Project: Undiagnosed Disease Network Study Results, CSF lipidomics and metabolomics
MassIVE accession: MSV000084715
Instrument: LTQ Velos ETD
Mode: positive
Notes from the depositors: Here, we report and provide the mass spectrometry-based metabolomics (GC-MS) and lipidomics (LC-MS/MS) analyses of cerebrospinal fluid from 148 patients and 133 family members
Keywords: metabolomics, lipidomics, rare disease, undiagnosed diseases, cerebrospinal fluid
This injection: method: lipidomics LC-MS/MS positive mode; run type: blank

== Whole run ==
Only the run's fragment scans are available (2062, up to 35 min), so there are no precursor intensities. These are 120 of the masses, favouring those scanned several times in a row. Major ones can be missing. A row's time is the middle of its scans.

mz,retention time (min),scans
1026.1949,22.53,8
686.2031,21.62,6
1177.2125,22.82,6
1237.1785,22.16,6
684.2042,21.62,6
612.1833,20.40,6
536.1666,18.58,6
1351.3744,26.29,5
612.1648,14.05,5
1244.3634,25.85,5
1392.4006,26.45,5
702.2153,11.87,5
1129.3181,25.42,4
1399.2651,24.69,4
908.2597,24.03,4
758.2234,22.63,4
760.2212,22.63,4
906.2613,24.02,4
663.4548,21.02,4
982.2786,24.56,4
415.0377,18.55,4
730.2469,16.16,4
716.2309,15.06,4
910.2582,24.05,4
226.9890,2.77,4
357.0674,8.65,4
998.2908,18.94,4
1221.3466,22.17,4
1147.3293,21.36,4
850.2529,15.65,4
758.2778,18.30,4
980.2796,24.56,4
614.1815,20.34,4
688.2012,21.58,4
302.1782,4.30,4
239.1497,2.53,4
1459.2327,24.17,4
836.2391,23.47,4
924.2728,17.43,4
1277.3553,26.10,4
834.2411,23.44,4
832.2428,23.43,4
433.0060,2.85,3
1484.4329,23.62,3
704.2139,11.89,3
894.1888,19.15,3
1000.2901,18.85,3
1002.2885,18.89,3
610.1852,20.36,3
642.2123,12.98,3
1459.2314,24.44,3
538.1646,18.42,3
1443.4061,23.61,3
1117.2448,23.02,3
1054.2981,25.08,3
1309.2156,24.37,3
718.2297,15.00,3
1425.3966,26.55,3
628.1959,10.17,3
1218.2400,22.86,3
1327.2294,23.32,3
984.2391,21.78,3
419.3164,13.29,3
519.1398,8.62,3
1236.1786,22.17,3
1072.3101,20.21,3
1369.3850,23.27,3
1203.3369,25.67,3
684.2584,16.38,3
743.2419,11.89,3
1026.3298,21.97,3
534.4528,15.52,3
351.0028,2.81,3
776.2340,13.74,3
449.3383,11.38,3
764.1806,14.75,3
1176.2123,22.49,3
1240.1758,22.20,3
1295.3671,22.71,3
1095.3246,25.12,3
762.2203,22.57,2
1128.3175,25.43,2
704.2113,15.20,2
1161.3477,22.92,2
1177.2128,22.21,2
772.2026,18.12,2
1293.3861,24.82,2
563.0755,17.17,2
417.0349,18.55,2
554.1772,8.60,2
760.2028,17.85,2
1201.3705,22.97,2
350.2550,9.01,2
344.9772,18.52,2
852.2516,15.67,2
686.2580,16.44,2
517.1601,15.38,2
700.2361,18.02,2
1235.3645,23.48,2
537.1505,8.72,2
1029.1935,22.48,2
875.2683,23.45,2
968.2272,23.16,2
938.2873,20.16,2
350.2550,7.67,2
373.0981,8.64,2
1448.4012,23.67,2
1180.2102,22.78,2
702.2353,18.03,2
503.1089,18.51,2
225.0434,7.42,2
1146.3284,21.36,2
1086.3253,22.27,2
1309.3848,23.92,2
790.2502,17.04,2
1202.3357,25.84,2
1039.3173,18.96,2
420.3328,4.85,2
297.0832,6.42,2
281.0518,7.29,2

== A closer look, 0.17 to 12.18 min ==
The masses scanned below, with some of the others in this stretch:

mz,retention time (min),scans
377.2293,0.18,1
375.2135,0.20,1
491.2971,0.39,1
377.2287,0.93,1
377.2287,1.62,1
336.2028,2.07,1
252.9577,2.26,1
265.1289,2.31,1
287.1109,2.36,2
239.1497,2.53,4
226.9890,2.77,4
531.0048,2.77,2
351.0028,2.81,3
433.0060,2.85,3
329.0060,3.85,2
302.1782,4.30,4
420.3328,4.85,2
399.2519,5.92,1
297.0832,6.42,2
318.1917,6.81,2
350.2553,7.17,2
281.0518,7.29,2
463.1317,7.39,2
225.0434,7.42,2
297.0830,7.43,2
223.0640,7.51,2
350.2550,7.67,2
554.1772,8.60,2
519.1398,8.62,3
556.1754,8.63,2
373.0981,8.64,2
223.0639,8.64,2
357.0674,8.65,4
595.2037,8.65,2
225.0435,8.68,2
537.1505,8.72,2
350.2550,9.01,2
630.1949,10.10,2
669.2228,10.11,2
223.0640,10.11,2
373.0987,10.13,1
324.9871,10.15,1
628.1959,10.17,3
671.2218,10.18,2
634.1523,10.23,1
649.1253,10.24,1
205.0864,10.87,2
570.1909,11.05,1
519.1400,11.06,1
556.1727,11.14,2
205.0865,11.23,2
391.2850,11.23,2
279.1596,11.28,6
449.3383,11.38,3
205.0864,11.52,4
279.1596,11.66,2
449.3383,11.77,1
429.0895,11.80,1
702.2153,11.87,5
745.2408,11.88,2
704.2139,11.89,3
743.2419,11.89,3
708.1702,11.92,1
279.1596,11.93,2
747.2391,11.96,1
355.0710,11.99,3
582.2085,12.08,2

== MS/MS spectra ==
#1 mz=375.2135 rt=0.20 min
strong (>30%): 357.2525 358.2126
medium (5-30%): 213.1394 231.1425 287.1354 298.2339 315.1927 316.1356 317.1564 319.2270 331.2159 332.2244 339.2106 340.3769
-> Precursor loses C2H4O2 to 315.1927. No formula scored well. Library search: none.

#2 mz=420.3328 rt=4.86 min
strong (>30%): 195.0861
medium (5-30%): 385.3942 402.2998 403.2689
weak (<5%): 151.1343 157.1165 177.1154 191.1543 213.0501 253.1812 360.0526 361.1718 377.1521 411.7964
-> Ranked ion formulas (unconfirmed): C22H46NO6+, score 0.15. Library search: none.

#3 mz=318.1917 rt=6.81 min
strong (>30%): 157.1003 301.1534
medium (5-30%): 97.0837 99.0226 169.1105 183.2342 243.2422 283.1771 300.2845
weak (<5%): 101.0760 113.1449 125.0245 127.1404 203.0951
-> Ion formula C15H28NO6+; adduct and structure open. This scan alone may not settle the call.

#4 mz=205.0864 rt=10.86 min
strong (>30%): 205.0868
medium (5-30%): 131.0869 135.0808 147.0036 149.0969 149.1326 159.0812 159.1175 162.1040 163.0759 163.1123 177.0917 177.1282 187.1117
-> Tentative composition C12H13O3+. This scan alone may not settle the call.

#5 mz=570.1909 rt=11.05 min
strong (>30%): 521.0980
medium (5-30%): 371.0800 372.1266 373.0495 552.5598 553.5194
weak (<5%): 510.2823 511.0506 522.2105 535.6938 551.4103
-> Tentative composition C28H32N3O8S+. This scan alone may not settle the call. Much of the strong signal is not assigned to this ion.

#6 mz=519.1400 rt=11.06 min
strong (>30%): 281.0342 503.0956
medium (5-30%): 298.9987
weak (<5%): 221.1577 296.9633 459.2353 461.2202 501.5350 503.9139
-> Reads as siloxane background ion. This scan alone may not settle the call.

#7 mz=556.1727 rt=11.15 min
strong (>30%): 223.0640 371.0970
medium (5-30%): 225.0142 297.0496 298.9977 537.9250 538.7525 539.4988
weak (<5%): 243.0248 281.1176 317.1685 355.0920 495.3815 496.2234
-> Reads as siloxane background ion. This scan alone may not settle the call.

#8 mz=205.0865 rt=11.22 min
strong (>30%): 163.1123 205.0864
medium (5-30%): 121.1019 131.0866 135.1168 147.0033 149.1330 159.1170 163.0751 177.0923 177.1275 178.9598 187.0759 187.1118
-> Tentative composition C12H13O3+. This scan alone may not settle the call.

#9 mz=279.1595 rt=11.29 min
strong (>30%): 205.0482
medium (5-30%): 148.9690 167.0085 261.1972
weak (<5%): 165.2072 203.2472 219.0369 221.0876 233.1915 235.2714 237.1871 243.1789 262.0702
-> Ion formula C16H23O4+; adduct and structure open. This scan alone may not settle the call. Much of the strong signal is not assigned to this ion.

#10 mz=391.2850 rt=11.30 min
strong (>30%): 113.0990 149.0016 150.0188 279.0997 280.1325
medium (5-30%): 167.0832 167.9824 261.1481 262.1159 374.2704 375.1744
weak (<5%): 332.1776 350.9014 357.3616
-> Tentative composition C24H39O4+. This scan alone may not settle the call. Much of the strong signal is not assigned to this ion.

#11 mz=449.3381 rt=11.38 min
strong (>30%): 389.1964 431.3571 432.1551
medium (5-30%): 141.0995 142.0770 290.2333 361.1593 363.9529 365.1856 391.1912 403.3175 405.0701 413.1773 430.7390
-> Tentative composition C26H45N2O4+. This scan alone may not settle the call.

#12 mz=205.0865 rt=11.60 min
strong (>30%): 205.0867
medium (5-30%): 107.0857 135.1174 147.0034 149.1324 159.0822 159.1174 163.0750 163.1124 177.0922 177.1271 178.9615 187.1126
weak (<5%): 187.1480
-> Tentative composition C12H13O3+. This scan alone may not settle the call.

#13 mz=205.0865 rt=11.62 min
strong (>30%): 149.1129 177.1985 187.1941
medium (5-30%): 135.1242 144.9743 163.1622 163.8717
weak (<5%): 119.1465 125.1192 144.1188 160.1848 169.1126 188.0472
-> Tentative composition C12H13O3+. This scan alone may not settle the call. Much of the strong signal is not assigned to this ion.

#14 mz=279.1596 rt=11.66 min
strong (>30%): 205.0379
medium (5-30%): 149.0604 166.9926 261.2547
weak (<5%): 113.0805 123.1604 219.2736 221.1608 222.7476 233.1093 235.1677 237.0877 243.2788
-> Ion formula C16H23O4+; adduct and structure open. This scan alone may not settle the call. Much of the strong signal is not assigned to this ion.

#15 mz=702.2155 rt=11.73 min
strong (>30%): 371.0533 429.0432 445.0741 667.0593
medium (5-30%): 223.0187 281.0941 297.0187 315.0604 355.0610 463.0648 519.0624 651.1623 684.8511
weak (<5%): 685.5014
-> Reads as siloxane background ion. This scan alone may not settle the call.

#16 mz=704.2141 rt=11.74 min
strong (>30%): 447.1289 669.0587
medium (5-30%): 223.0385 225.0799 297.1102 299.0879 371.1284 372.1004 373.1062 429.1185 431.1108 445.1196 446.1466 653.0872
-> Reads as siloxane background ion. This scan alone may not settle the call.

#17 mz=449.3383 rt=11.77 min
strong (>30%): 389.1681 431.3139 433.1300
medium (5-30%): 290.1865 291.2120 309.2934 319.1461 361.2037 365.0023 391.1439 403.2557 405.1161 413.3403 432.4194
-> Tentative composition C26H45N2O4+. This scan alone may not settle the call. Much of the strong signal is not assigned to this ion.

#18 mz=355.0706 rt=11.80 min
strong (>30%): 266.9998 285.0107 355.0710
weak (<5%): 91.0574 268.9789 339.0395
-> Reads as siloxane background ion.

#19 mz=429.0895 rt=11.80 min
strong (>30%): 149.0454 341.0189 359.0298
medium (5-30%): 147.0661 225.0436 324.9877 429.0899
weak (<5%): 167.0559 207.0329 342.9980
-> Reads as siloxane background ion.

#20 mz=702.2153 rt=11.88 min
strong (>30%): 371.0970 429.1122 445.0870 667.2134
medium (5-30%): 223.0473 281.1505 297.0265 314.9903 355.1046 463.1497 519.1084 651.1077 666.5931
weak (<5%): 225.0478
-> Reads as siloxane background ion. This scan alone may not settle the call.

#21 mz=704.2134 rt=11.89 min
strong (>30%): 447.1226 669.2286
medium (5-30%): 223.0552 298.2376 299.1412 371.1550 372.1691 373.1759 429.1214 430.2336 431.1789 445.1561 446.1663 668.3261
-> Reads as siloxane background ion. This scan alone may not settle the call.

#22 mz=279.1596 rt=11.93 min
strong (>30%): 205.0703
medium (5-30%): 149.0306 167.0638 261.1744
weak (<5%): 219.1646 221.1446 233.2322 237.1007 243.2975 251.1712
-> Ion formula C16H23O4+; adduct and structure open. This scan alone may not settle the call. Much of the strong signal is not assigned to this ion.

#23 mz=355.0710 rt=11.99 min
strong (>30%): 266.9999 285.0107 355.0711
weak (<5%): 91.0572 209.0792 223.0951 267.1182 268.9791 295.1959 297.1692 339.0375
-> Reads as siloxane background ion.

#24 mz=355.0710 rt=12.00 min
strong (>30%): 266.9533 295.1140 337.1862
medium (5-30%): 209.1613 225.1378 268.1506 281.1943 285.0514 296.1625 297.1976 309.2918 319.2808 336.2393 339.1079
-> Reads as siloxane background ion. This scan alone may not settle the call.

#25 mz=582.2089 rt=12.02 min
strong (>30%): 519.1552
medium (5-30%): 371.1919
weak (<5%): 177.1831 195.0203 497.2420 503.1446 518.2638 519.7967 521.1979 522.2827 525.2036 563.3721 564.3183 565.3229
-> Reads as siloxane background ion. This scan alone may not settle the call.

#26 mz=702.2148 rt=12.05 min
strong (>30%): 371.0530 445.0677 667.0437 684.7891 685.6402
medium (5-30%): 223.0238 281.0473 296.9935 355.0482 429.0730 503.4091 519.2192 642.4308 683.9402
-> Reads as siloxane background ion. This scan alone may not settle the call.

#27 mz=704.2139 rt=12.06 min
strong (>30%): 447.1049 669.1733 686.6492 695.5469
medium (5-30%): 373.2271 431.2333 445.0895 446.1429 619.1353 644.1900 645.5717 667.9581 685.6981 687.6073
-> Precursor loses H2O + NH3 to 669.1733, C2H4O2 to 644.1900. No formula scored well. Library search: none.

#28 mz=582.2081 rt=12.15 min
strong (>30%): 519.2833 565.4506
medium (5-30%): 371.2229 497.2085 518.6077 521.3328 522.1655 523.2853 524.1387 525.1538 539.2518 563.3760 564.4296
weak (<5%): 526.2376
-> Reads as siloxane background ion. This scan alone may not settle the call.

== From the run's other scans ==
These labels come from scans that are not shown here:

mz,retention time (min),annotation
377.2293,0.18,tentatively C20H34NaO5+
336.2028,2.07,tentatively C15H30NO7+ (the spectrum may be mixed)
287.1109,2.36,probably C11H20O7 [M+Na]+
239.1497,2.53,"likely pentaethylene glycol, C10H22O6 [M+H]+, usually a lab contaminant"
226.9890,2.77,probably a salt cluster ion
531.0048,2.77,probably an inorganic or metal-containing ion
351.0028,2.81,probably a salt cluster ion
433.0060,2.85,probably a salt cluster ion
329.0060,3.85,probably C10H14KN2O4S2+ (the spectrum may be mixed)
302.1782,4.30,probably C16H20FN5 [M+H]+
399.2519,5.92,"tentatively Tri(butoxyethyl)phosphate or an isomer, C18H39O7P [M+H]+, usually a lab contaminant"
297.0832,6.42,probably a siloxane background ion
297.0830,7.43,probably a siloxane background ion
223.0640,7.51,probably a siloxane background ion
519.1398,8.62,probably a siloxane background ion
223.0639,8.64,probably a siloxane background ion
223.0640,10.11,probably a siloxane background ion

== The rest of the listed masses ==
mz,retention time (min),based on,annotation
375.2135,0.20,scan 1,unlabelled
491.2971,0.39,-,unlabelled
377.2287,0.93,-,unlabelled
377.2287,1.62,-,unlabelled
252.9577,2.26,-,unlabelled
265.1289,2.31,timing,probably [M+H]+ of the molecule that gives 287.1109 (C11H20O7)
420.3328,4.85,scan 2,unlabelled
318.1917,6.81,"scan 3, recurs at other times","probably C15H28NO6+ (perhaps background, or a peak's tail)"
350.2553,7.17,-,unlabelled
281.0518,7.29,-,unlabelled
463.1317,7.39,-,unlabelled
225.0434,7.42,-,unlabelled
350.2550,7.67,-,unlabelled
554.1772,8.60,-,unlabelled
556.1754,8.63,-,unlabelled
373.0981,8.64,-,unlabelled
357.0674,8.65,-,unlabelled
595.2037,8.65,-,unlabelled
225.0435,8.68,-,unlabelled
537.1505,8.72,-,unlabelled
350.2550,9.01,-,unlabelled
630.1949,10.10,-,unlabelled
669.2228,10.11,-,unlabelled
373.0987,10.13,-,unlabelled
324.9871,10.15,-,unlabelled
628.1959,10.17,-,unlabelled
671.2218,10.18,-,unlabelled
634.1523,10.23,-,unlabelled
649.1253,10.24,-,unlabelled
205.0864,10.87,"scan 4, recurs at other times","tentatively C12H13O3+ (perhaps background, or a peak's tail)"
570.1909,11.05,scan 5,tentatively C28H32N3O8S+ (the spectrum may be mixed)
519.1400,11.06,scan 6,probably a siloxane background ion
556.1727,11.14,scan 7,probably a siloxane background ion
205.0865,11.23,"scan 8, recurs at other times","tentatively C12H13O3+ (perhaps background, or a peak's tail)"
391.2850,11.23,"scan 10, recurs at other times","tentatively C24H39O4+ (the spectrum may be mixed) (perhaps background, or a peak's tail)"
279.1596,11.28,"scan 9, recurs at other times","probably C16H23O4+ (the spectrum may be mixed) (perhaps background, or a peak's tail)"
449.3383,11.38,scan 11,tentatively C26H45N2O4+
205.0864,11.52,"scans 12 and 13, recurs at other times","tentatively C12H13O3+ (perhaps background, or a peak's tail)"
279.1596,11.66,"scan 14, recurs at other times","probably C16H23O4+ (the spectrum may be mixed) (perhaps background, or a peak's tail)"
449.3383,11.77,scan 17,tentatively C26H45N2O4+ (the spectrum may be mixed)
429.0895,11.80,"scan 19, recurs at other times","probably a siloxane background ion (perhaps background, or a peak's tail)"
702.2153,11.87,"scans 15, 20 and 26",probably a siloxane background ion
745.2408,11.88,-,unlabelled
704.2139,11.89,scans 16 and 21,probably a siloxane background ion
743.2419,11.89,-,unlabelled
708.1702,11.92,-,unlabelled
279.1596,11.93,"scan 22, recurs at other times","probably C16H23O4+ (the spectrum may be mixed) (perhaps background, or a peak's tail)"
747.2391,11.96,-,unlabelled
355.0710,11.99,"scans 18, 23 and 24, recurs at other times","probably a siloxane background ion (perhaps background, or a peak's tail)"
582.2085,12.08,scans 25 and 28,probably a siloxane background ion

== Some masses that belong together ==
- At 2.36 min, 2 masses probably come from one molecule, C11H20O7: 287.1109 [M+Na]+ and 265.1289 [M+H]+.